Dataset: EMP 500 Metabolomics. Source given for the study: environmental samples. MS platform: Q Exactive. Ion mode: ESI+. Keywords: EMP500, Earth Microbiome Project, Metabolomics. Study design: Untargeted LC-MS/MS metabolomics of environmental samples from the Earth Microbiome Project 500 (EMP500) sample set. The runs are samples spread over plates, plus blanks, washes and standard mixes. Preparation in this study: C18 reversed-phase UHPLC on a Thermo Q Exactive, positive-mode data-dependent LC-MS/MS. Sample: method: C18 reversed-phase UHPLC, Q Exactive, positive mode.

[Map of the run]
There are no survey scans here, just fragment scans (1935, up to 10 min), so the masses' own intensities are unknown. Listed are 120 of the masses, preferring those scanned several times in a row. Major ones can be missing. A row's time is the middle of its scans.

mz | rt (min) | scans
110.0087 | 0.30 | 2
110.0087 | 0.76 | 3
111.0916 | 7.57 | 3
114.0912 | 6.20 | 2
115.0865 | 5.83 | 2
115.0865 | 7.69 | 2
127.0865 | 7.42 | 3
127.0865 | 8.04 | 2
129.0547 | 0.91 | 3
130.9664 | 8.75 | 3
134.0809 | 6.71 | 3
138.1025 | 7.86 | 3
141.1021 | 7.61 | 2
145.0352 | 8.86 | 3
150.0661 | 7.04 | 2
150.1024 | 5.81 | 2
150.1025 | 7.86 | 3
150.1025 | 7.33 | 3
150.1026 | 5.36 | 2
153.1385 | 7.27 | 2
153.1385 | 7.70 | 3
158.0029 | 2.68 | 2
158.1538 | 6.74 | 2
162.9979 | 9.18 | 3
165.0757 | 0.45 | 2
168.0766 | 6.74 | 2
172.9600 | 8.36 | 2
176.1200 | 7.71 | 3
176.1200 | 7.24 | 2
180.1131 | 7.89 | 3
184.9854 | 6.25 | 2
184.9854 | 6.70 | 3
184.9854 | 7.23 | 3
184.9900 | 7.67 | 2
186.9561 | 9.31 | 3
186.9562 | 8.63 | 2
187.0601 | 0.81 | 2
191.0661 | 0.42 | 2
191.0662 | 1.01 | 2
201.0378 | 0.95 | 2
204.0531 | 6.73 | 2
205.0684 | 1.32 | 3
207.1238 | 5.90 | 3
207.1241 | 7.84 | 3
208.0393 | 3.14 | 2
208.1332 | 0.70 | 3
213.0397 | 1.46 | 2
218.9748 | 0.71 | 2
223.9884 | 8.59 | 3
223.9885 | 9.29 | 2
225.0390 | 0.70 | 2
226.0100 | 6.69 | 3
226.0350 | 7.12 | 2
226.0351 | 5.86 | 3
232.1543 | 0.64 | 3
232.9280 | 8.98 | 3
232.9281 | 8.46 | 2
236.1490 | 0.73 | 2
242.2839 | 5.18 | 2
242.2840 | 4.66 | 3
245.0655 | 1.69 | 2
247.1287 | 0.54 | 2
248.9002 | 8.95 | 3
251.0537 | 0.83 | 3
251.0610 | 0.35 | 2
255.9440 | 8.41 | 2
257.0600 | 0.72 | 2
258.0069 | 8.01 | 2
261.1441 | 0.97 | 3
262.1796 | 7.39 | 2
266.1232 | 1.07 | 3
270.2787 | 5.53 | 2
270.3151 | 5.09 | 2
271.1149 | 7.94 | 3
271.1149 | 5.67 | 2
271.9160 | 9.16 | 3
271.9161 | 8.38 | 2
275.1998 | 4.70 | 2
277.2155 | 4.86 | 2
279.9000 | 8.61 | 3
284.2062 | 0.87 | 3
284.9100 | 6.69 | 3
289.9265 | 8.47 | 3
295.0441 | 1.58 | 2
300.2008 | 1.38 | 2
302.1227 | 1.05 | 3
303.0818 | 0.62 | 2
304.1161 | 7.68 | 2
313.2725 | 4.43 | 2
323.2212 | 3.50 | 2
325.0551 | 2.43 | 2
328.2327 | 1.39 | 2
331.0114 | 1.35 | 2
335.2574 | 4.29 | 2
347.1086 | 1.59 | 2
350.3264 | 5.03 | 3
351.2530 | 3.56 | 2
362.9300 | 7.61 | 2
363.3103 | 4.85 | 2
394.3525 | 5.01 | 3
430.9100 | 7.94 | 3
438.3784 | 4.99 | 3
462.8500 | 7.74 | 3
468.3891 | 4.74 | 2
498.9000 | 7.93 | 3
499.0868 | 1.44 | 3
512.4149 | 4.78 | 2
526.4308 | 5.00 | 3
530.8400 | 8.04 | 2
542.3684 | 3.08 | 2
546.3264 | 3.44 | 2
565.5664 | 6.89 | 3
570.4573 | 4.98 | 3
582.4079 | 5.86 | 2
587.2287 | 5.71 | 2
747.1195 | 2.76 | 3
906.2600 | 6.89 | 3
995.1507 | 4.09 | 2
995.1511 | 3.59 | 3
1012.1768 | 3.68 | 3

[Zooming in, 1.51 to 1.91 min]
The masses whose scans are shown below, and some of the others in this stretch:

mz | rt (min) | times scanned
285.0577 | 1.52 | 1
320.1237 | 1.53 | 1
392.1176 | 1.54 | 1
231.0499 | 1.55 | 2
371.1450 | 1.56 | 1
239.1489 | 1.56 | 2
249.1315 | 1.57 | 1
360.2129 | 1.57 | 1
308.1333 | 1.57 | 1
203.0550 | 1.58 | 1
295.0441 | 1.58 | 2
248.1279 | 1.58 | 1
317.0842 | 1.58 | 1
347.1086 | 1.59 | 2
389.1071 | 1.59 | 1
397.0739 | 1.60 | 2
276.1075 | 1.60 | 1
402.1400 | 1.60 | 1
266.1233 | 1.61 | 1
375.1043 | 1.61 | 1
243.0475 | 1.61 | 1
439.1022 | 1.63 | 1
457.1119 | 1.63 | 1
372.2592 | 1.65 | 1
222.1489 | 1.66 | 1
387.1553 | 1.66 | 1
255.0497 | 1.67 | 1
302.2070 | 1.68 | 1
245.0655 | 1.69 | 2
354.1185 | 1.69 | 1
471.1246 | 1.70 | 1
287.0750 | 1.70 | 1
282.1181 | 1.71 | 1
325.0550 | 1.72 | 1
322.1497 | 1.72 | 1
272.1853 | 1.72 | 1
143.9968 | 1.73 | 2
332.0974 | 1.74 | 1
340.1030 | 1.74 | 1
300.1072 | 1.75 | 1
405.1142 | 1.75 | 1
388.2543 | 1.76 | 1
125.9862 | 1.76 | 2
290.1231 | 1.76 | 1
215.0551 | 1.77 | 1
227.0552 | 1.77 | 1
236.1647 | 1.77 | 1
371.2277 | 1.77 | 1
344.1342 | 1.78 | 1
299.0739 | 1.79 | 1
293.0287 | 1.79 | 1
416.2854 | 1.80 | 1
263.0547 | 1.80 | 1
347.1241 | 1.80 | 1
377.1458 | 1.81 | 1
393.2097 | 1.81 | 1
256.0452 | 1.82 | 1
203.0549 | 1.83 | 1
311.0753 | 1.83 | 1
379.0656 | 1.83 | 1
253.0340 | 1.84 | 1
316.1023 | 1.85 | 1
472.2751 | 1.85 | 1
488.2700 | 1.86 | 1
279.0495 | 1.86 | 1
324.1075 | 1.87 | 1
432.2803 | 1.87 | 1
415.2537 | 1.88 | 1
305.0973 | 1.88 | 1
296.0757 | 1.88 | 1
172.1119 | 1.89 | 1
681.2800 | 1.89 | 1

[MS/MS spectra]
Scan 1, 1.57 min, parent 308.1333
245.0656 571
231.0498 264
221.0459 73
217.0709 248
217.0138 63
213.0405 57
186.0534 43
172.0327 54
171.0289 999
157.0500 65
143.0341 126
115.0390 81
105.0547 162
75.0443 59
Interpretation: Ion C12H22NO8+, likely [M+NH4]+ of C12H18O8; structure open.
Peaks:
- 75.0443 C3H7O2+
- 105.0547 C4H9O3+
- 115.0390 C5H7O3+
- 143.0341 C6H7O4+
- 157.0500 C7H9O4+
- 213.0405 C9H9O6+
- 217.0709 C9H13O6+ (loss of C3H9NO2)
- 231.0498 C9H11O7+
- 245.0656 C10H13O7+

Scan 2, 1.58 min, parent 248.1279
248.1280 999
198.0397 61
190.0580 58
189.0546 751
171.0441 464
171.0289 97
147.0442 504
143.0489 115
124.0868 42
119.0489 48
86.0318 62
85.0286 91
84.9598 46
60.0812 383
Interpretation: Ion formula C14H18NO3+; adduct and structure open.
Peaks:
- 60.0812 C3H10N+
- 85.0286 C4H5O2+
- 119.0489 C8H7O+
- 143.0489 C10H7O+
- 147.0442 C9H7O2+
- 171.0441 C11H7O2+
- 189.0546 C11H9O3+ (loss of C3H9N)
- 248.1280 C14H18NO3+ precursor

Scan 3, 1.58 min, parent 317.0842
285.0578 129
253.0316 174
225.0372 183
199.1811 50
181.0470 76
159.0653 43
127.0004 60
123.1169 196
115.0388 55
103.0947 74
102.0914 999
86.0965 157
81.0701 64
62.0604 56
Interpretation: Losses from the precursor: CH4O to 285.0578. Low-mass fragments fit 115.0388 C5H7O3+, 86.0965 C5H12N+, 81.0701 C6H9+, 62.0604 C2H8NO+. No confident formula. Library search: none.

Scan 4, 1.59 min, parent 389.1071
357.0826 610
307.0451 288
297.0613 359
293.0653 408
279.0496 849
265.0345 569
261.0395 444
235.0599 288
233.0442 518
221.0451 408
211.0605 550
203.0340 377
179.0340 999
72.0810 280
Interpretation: Losses from the precursor: CH4O to 357.0826. Low-mass fragments fit 72.0810 C4H10N+. No confident formula. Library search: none.

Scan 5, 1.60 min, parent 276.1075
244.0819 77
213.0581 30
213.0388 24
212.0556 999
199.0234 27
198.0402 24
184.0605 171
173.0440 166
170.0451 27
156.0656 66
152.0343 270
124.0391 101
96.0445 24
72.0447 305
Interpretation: Ion C11H18NO7+, likely [M+H]+ of C11H17NO7; structure open.
Peaks:
- 72.0447 C3H6NO+
- 124.0391 C6H6NO2+
- 156.0656 C7H10NO3+
- 173.0440 C7H9O5+
- 184.0605 C8H10NO4+ (loss of C3H8O3)
- 212.0556 C9H10NO5+
- 244.0819 C10H14NO6+ (loss of CH4O)

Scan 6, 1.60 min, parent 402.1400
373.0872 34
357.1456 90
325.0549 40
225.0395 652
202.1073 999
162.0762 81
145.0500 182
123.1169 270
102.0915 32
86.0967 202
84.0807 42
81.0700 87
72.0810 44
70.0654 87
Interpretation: Low-mass fragments fit 123.1169 C9H15+, 86.0967 C5H12N+, 81.0700 C6H9+, 70.0654 C4H8N+. Candidate ion formulas, none certain: C17H24NO10+ 0.49. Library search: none.

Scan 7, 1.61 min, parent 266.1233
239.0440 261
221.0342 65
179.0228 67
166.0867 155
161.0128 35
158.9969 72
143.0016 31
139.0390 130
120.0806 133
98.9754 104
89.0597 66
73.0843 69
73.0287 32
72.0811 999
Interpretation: Low-mass fragments fit 89.0597 C4H9O2+, 72.0811 C4H10N+. Candidate ion formulas, none certain: C10H20NO7+ 0.43. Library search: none.

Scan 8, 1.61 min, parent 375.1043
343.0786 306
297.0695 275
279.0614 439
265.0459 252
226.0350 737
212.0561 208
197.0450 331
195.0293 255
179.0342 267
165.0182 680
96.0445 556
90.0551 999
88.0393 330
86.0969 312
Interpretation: Losses from the precursor: CH4O to 343.0786. Low-mass fragments fit 96.0445 C5H6NO+, 90.0551 C3H8NO2+, 88.0393 C3H6NO2+, 86.0969 C5H12N+. Candidate ion formulas, none certain: C14H19N2O10+ 0.15. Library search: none.

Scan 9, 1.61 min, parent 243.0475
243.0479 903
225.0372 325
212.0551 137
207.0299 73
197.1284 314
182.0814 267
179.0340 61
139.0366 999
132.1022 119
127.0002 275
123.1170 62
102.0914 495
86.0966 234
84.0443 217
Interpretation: Losses from the precursor: H2O to 225.0372. Low-mass fragments fit 84.0443 C4H6NO+. No confident formula. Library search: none.

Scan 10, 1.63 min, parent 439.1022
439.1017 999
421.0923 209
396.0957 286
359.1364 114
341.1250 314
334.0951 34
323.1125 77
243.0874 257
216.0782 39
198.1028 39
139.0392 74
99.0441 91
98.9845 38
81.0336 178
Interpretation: Ion C17H20N4O8P+, likely [M+H]+ of C17H19N4O8P; structure open.
Peaks:
- 81.0336 C5H5O+
- 98.9845 H4O4P+
- 99.0441 C5H7O2+
- 139.0392 C7H7O3+
- 198.1028 C12H12N3+
- 216.0782 C9H15NO3P+
- 334.0951 C15H17N3O4P+
- 341.1250 C17H17N4O4+ (loss of H3PO4)
- 359.1364 C17H19N4O5+ (loss of HPO3)
- 396.0957 C16H19N3O7P+ (loss of HNCO)
- 421.0923 C17H18N4O7P+ (loss of H2O)
- 439.1017 C17H20N4O8P+ precursor
Possible structures for C17H19N4O8P [M+H]+ (probability):
- Cc1cc2nc3c(O)nc(=O)nc-3n(CC(O)C(O)C3COP(=O)(O)O3)c2cc1C: 14%
- something else: 86%

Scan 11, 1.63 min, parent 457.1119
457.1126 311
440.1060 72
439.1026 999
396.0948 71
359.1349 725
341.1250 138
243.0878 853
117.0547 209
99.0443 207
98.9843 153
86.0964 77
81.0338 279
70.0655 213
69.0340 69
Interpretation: [M+H]+ of flavin mononucleotide (C17H21N4O9P); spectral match. C(OP(=O)(O)O)C(O)C(O)C(O)Cn1c2nc(=O)[nH]c(=O)c-2nc2cc(C)c(C)cc21. (Nucleosides, nucleotides, and analogues / Flavin nucleotides).
Peaks:
- 69.0340 C4H5O+
- 70.0655 C4H8N+
- 81.0338 C5H5O+
- 98.9843 H4O4P+
- 99.0443 C5H7O2+
- 117.0547 C5H9O3+
- 359.1349 C17H19N4O5+ (loss of H3PO4)
- 396.0948 C16H19N3O7P+ (loss of CH3NO2)
- 439.1026 C17H20N4O8P+ (loss of H2O)
- 457.1126 C17H22N4O9P+ precursor

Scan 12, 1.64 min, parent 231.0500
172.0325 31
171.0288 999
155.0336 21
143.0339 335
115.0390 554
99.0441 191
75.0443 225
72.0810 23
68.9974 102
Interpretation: Ion C9H11O7+, likely [M+H]+ of C9H10O7; structure open.
Peaks:
- 68.9974 C3HO2+
- 75.0443 C3H7O2+
- 99.0441 C5H7O2+
- 115.0390 C5H7O3+
- 143.0339 C6H7O4+ (loss of C3H4O3)
- 171.0288 C7H7O5+ (loss of C2H4O2)
Possible structures for C9H10O7 [M+H]+ (probability):
- dimethyl (2S)-4-methoxy-5-oxo-2H-furan-2,3-dicarboxylate, COC(=O)C1=C(OC)C(=O)OC1C(=O)OC: 12%
- COC(=O)C1=CC(=O)OC1(OC)C(=O)OC (in silico): 3%
- something else: 85%

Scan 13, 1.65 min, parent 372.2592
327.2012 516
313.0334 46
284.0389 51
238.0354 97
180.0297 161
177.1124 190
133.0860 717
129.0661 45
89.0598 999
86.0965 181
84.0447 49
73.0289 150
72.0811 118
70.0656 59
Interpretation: [M+NH4]+ of C16H34O8; best candidate, uncertain: CCOCCOCCOCCOCCOCCOCCOCCO. Likely class: Organooxygen compounds.
Peaks:
- 73.0289 C3H5O2+
- 89.0598 C4H9O2+
- 133.0860 C6H13O3+
- 177.1124 C8H17O4+
- 327.2012 C14H31O8+ (loss of C2H7N)
Possible structures for C16H34O8 [M+NH4]+ (probability):
- CCOCCOCCOCCOCCOCCOCCOCCO: 53%
- something else: 47%

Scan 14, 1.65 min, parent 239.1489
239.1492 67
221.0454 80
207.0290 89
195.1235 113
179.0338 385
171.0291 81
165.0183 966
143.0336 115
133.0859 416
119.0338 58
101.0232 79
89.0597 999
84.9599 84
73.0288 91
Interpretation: [M+H]+ of C10H22O6; a weak lead is pentaethylene glycol, OCCOCCOCCOCCOCCO or something close to it.
Peaks:
- 73.0288 C3H5O2+
- 89.0597 C4H9O2+
- 101.0232 C4H5O3+
- 119.0338 C4H7O4+
- 133.0859 C6H13O3+
- 195.1235 C8H19O5+ (loss of C2H4O)
- 239.1492 C10H23O6+ precursor
Possible structures for C10H22O6 [M+H]+ (probability):
- pentaethylene glycol, OCCOCCOCCOCCOCCO: 43%
- something else: 57%

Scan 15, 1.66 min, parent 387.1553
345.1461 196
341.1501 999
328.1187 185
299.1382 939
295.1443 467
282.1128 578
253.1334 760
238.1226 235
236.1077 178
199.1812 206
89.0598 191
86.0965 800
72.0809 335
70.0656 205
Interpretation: Ion C20H23N2O6+, likely [M+H]+ of C20H22N2O6; structure open. Likely class: Carboxylic acids and derivatives.
Peaks:
- 70.0656 C4H8N+
- 72.0809 C4H10N+
- 86.0965 C5H12N+
- 89.0598 C4H9O2+
- 236.1077 C16H14NO+
- 238.1226 C16H16NO+
- 253.1334 C16H17N2O+
- 282.1128 C17H16NO3+
- 295.1443 C18H19N2O2+ (loss of C2H4O4)
- 299.1382 C17H19N2O3+ (loss of C3H4O3)
- 328.1187 C18H18NO5+ (loss of C2H5NO)
- 341.1501 C19H21N2O4+ (loss of CH2O2)
- 345.1461 C18H21N2O5+ (loss of C2H2O)

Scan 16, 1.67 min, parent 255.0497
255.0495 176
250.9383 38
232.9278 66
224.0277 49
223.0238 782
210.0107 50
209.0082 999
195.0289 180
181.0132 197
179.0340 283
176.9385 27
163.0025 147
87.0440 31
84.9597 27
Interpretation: Ion formula C11H11O7+; adduct and structure open.
Peaks:
- 179.0340 C9H7O4+ (loss of C2H4O3)
- 181.0132 C8H5O5+ (loss of C3H6O2)
- 195.0289 C9H7O5+ (loss of C2H4O2)
- 209.0082 C9H5O6+ (loss of C2H6O)
- 223.0238 C10H7O6+ (loss of CH4O)
- 255.0495 C11H11O7+ precursor

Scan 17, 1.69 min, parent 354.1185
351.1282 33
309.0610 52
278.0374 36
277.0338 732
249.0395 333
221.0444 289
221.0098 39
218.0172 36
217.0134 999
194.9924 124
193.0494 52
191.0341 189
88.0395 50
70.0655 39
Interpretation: Tentative composition C16H20NO8+. This ion alone may not settle the call.
Peaks:
- 88.0395 C3H6NO2+
- 191.0341 C10H7O4+
- 193.0494 C10H9O4+
- 221.0444 C11H9O5+
- 249.0395 C12H9O6+
- 277.0338 C13H9O7+
- 309.0610 C14H13O8+ (loss of C2H7N)

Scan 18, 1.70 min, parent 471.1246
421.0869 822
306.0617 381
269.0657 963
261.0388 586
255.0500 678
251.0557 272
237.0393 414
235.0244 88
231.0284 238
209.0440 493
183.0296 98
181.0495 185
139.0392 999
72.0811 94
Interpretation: Low-mass fragments fit 139.0392 C7H7O3+, 72.0811 C4H10N+. Candidate ion formulas, none certain: C19H23N2O12+ 0.21. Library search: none.

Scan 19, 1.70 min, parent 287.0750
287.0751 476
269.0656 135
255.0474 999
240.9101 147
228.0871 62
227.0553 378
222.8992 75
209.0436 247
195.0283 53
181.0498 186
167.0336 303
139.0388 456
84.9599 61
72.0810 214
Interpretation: Losses from the precursor: H2O to 269.0656, C2H4O2 to 227.0553. Low-mass fragments fit 72.0810 C4H10N+. Candidate ion formulas, none certain: C11H12N4NaO4+ 0.11. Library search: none.

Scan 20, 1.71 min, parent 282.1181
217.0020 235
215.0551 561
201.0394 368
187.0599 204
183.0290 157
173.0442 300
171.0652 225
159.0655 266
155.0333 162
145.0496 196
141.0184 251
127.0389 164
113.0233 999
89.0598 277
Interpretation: Ion C10H20NO8+, likely [M+NH4]+ of C10H16O8; structure open.
Peaks:
- 89.0598 C4H9O2+
- 113.0233 C5H5O3+
- 127.0389 C6H7O3+
- 141.0184 C6H5O4+
- 145.0496 C6H9O4+
- 155.0333 C7H7O4+
- 159.0655 C7H11O4+
- 171.0652 C8H11O4+
- 173.0442 C7H9O5+
- 183.0290 C8H7O5+
- 187.0599 C8H11O5+
- 201.0394 C8H9O6+
- 215.0551 C9H11O6+

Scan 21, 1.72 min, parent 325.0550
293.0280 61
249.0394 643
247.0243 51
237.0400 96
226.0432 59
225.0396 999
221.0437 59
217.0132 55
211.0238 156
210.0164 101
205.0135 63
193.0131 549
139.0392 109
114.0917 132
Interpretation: Ion formula C14H13O9+; adduct and structure open.
Peaks:
- 139.0392 C7H7O3+
- 193.0131 C9H5O5+
- 210.0164 C9H6O6+•
- 211.0238 C9H7O6+
- 221.0437 C11H9O5+
- 225.0396 C10H9O6+
- 237.0400 C11H9O6+ (loss of C3H4O3)
- 247.0243 C12H7O6+ (loss of C2H6O3)
- 249.0394 C12H9O6+ (loss of C2H4O3)
- 293.0280 C13H9O8+ (loss of CH4O)

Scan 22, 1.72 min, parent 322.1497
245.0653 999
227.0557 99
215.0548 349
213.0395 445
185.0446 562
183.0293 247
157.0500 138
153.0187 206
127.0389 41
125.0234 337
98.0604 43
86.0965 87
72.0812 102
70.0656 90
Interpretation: Ion C13H24NO8+, likely [M+NH4]+ of C13H20O8; structure open.
Peaks:
- 125.0234 C6H5O3+
- 127.0389 C6H7O3+
- 153.0187 C7H5O4+
- 157.0500 C7H9O4+
- 227.0557 C10H11O6+
- 245.0653 C10H13O7+

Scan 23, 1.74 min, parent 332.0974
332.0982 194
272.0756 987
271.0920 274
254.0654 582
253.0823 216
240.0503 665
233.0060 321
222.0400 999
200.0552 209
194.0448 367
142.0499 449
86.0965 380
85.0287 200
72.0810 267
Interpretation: Ion formula C13H18NO9+; adduct and structure open.
Peaks:
- 72.0810 C4H10N+
- 85.0287 C4H5O2+
- 86.0965 C5H12N+
- 142.0499 C6H8NO3+
- 194.0448 C9H8NO4+
- 200.0552 C8H10NO5+
- 222.0400 C10H8NO5+
- 240.0503 C10H10NO6+ (loss of C3H8O3)
- 254.0654 C11H12NO6+ (loss of C2H6O3)
- 272.0756 C11H14NO7+ (loss of C2H4O2)
- 332.0982 C13H18NO9+ precursor

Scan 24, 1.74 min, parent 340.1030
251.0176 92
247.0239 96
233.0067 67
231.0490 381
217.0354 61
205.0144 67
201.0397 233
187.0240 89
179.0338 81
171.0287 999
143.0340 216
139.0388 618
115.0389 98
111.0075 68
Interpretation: Tentative composition C15H18NO8+. This scan alone may not settle the call.
Peaks:
- 111.0075 C5H3O3+
- 115.0389 C5H7O3+
- 139.0388 C7H7O3+
- 143.0340 C6H7O4+
- 171.0287 C7H7O5+
- 179.0338 C9H7O4+
- 187.0240 C7H7O6+
- 201.0397 C8H9O6+
- 217.0354 C8H9O7+
- 231.0490 C9H11O7+
- 247.0239 C12H7O6+
- 251.0176 C11H7O7+ (loss of C4H11NO)

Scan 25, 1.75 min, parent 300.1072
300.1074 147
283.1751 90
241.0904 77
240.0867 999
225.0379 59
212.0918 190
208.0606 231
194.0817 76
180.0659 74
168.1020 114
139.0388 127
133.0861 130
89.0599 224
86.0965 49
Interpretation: Tentative composition C13H18NO7+.
Peaks:
- 86.0965 C5H12N+
- 89.0599 C4H9O2+
- 133.0861 C6H13O3+
- 139.0388 C7H7O3+
- 168.1020 C9H14NO2+
- 180.0659 C9H10NO3+
- 194.0817 C10H12NO3+
- 208.0606 C10H10NO4+ (loss of C3H8O3)
- 212.0918 C10H14NO4+ (loss of C3H4O3)
- 240.0867 C11H14NO5+ (loss of C2H4O2)
- 300.1074 C13H18NO7+ precursor

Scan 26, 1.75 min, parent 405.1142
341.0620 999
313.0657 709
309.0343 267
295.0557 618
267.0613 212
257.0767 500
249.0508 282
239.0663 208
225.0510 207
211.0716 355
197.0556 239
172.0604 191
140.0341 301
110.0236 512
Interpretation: Losses from the precursor: C6H12O6 to 225.0510. Low-mass fragments fit 140.0341 C6H6NO3+, 110.0236 C5H4NO2+. Candidate ion formulas, none certain: C15H21N2O11+ 0.35. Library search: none.

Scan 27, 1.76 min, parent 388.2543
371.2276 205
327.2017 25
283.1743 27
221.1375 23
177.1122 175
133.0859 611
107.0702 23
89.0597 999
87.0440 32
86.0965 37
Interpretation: Best structure, with high confidence: Octaethylene glycol, OCCOCCOCCOCCOCCOCCOCCOCCO (C16H34O9, [M+NH4]+). Likely class: Organooxygen compounds.
Peaks:
- 89.0597 C4H9O2+ from *CCOCCO
- 133.0859 C6H13O3+ from *CCOCCOCCO
- 177.1122 C8H17O4+ from *CCOCCOCCOCCO
- 371.2276 C16H35O9+ (loss of NH3)
Possible structures for C16H34O9 [M+NH4]+ (probability):
- Octaethylene glycol, OCCOCCOCCOCCOCCOCCOCCOCCO: 90%
- something else: 10%

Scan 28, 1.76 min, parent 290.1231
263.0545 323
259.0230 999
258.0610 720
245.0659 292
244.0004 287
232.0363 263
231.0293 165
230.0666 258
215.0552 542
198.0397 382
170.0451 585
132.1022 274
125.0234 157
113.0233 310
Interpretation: Losses from the precursor: C2H7N to 245.0659. Low-mass fragments fit 132.1022 C6H14NO2+, 113.0233 C5H5O3+. No confident formula. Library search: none.

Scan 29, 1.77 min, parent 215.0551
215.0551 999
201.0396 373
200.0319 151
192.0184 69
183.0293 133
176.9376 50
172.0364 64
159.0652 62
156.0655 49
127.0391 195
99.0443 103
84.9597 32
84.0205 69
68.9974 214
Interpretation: Ion C9H11O6+, likely [M+H]+ of C9H10O6; structure open.
Peaks:
- 68.9974 C3HO2+
- 99.0443 C5H7O2+
- 127.0391 C6H7O3+ (loss of C3H4O3)
- 159.0652 C7H11O4+ (loss of C2O2)
- 172.0364 C7H8O5+•
- 183.0293 C8H7O5+ (loss of CH4O)
- 200.0319 C8H8O6+•
- 201.0396 C8H9O6+ (loss of CH2)
- 215.0551 C9H11O6+ precursor

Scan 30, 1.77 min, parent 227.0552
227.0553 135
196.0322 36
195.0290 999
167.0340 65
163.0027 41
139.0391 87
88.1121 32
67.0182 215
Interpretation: Ion C10H11O6+, likely [M+H]+ of C10H10O6; structure open.
Peaks:
- 67.0182 C4H3O+
- 139.0391 C7H7O3+ (loss of C3H4O3)
- 167.0340 C8H7O4+ (loss of C2H4O2)
- 195.0290 C9H7O5+ (loss of CH4O)
- 227.0553 C10H11O6+ precursor

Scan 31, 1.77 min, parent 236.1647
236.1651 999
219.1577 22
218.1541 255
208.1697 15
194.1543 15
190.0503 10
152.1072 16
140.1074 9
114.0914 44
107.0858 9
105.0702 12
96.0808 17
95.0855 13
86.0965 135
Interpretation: Tentative composition C14H22NO2+. This scan alone may not settle the call.
Peaks:
- 86.0965 C5H12N+
- 95.0855 C7H11+
- 96.0808 C6H10N+
- 105.0702 C8H9+
- 114.0914 C6H12NO+
- 152.1072 C9H14NO+ (loss of C5H8O)
- 194.1543 C12H20NO+ (loss of C2H2O)
- 208.1697 C13H22NO+ (loss of CO)
- 218.1541 C14H20NO+ (loss of H2O)
- 236.1651 C14H22NO2+ precursor
Possible structures for C14H21NO2 [M+H]+ (probability):
- CC=CC=C1C=CC2NCC(CC)C(O)C12O: 13%
- JBIR-54, CCC=CC=CC(C)(O)C1=CC(=O)CC(C)N1: 7%
- CC1(C)CC(=O)C(=CN2CCCCC2)C(=O)C1: 5%
- 7-ethyl-1-azatricyclo[6.4.1.04,13]tridecane-6,12-dione, CCC1C(=O)CC2CCN3C(=O)CCCC1C23: 4%
- CC1CCCC(C2C(=O)CC(C)(C)CC2=O)=N1: 3%
- something else: 68%

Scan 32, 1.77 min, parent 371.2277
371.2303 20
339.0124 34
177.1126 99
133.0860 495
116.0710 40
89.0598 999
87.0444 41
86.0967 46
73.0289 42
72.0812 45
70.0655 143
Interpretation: Appears at about the same time as scan 27, and together they fit one molecule, C16H34O9, as [M+NH4]+ there and [M+H]+ here. Without that clue: Candidate ion formulas, none certain: C17H31N4O5+ 0.52. The first would be C17H30N4O5 as [M+H]+. Assuming C17H31N4O5+: fragments: 87.0444 C4H7O2+, 86.0967 C5H12N+, 73.0289 C3H5O2+, 72.0812 C4H10N+, 70.0655 C4H8N+. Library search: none.

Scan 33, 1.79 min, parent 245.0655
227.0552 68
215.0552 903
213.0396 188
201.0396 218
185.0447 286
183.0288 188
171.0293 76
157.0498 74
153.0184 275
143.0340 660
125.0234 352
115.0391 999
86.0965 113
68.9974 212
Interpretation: The ion is best explained as C10H13O7+.
Peaks:
- 68.9974 C3HO2+
- 115.0391 C5H7O3+
- 125.0234 C6H5O3+
- 143.0340 C6H7O4+
- 153.0184 C7H5O4+ (loss of C3H8O3)
- 157.0498 C7H9O4+ (loss of C3H4O3)
- 171.0293 C7H7O5+ (loss of C3H6O2)
- 183.0288 C8H7O5+ (loss of C2H6O2)
- 185.0447 C8H9O5+ (loss of C2H4O2)
- 201.0396 C8H9O6+ (loss of C2H4O)
- 213.0396 C9H9O6+ (loss of CH4O)
- 215.0552 C9H11O6+ (loss of CH2O)
- 227.0552 C10H11O6+ (loss of H2O)

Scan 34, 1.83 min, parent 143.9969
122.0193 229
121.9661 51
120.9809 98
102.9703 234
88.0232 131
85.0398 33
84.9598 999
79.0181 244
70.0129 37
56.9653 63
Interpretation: Reads as inorganic or metal-containing ion. This scan alone may not settle the call.

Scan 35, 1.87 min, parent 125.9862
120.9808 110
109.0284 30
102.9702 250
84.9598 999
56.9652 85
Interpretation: Probably not a sample metabolite as such: calcium adduct ion, CaC3H4NO2+.

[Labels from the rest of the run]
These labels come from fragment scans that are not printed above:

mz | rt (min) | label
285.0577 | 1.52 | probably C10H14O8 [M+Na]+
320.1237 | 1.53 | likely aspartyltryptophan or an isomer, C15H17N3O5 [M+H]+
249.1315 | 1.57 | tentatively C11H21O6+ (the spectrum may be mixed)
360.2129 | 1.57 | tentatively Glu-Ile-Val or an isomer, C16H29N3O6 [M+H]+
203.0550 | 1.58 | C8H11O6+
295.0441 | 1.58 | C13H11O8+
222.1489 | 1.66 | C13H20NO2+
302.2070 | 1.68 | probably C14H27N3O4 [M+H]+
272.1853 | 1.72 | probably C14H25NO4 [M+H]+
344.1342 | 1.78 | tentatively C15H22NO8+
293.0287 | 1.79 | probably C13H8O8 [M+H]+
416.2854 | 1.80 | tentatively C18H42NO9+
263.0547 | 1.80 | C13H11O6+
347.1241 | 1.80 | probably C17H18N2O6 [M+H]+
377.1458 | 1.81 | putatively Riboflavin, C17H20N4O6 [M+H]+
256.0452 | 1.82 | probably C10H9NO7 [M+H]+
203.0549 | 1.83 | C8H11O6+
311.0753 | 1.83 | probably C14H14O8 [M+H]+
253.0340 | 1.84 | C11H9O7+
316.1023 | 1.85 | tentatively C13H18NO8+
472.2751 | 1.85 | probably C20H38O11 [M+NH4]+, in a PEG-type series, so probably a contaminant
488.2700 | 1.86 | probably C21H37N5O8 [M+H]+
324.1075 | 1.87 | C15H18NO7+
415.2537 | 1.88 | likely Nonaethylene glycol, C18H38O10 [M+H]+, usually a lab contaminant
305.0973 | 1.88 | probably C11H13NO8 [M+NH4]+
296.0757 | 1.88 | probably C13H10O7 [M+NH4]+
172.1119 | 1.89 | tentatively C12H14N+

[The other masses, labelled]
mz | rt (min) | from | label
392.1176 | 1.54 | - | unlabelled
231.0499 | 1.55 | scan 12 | probably C9H10O7 [M+H]+
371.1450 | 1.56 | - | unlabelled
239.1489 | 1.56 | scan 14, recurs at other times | tentatively pentaethylene glycol or an isomer, C10H22O6 [M+H]+, usually a lab contaminant (perhaps background, or a peak's tail)
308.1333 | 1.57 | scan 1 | probably C12H18O8 [M+NH4]+
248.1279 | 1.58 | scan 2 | C14H18NO3+
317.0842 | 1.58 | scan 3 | unlabelled
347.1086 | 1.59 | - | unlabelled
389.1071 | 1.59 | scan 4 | unlabelled
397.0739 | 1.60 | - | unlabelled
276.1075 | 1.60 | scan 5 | probably C11H17NO7 [M+H]+
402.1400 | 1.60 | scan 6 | unlabelled
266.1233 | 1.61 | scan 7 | unlabelled
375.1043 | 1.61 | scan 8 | unlabelled
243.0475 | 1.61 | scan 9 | unlabelled
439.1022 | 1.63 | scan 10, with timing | probably [M+H-H2O]+ of the molecule that gives 457.1119 (putatively flavin mononucleotide)
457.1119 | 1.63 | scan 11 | putatively flavin mononucleotide, C17H21N4O9P [M+H]+
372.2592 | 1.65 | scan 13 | tentatively CCOCCOCCOCCOCCOCCOCCOCCO, C16H34O8 [M+NH4]+, usually a lab contaminant
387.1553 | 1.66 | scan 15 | probably C20H22N2O6 [M+H]+
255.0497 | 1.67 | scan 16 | C11H11O7+
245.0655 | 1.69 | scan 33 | C10H13O7+
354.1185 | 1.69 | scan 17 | tentatively C16H20NO8+
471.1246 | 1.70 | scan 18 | unlabelled
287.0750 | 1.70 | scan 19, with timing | probably [M+Na]+ of the molecule that gives 282.1181 (C10H16O8)
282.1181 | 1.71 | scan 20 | probably C10H16O8 [M+NH4]+
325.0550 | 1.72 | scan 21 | C14H13O9+
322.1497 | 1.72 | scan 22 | probably C13H20O8 [M+NH4]+
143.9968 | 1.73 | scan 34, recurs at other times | probably an inorganic or metal-containing ion (perhaps background, or a peak's tail)
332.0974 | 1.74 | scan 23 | C13H18NO9+
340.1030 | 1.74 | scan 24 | tentatively C15H18NO8+
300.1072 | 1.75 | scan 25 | tentatively C13H18NO7+
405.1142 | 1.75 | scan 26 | unlabelled
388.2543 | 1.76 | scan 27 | Octaethylene glycol, C16H34O9 [M+NH4]+, usually a lab contaminant
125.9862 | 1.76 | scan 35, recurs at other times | probably a calcium adduct ion (perhaps background, or a peak's tail)
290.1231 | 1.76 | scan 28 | unlabelled
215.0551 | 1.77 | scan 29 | probably C9H10O6 [M+H]+
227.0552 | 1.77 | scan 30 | probably C10H10O6 [M+H]+
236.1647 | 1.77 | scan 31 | tentatively C14H22NO2+
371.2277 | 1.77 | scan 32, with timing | probably [M+H]+ of the molecule that gives 388.2543 (Octaethylene glycol), usually a lab contaminant
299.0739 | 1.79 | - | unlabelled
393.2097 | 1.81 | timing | probably [M+Na]+ of the molecule that gives 388.2543 (Octaethylene glycol), usually a lab contaminant
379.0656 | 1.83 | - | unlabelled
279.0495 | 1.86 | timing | probably [M+H]+ of the molecule that gives 296.0757 (C13H10O7)
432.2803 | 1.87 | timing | probably [M+NH4]+ of the molecule that gives 415.2537 (likely Nonaethylene glycol), usually a lab contaminant
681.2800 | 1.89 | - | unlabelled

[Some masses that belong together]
- At 1.63 min, 2 masses probably come from one molecule, putatively flavin mononucleotide (C17H21N4O9P): 457.1119 [M+H]+ and 439.1022 [M+H-H2O]+.
- At 1.71 min, 2 masses probably come from one molecule, C10H16O8: 282.1181 [M+NH4]+ and 287.0750 [M+Na]+.
- At 1.76 min, 3 masses probably come from one molecule, Octaethylene glycol (C16H34O9), usually a lab contaminant: 388.2543 [M+NH4]+, 371.2277 [M+H]+ and 393.2097 [M+Na]+.
- At 1.88 min, 2 masses probably come from one molecule, likely Nonaethylene glycol (C18H38O10), usually a lab contaminant: 415.2537 [M+H]+ and 432.2803 [M+NH4]+.
- At 1.88 min, 2 masses probably come from one molecule, C13H10O7: 296.0757 [M+NH4]+ and 279.0495 [M+H]+.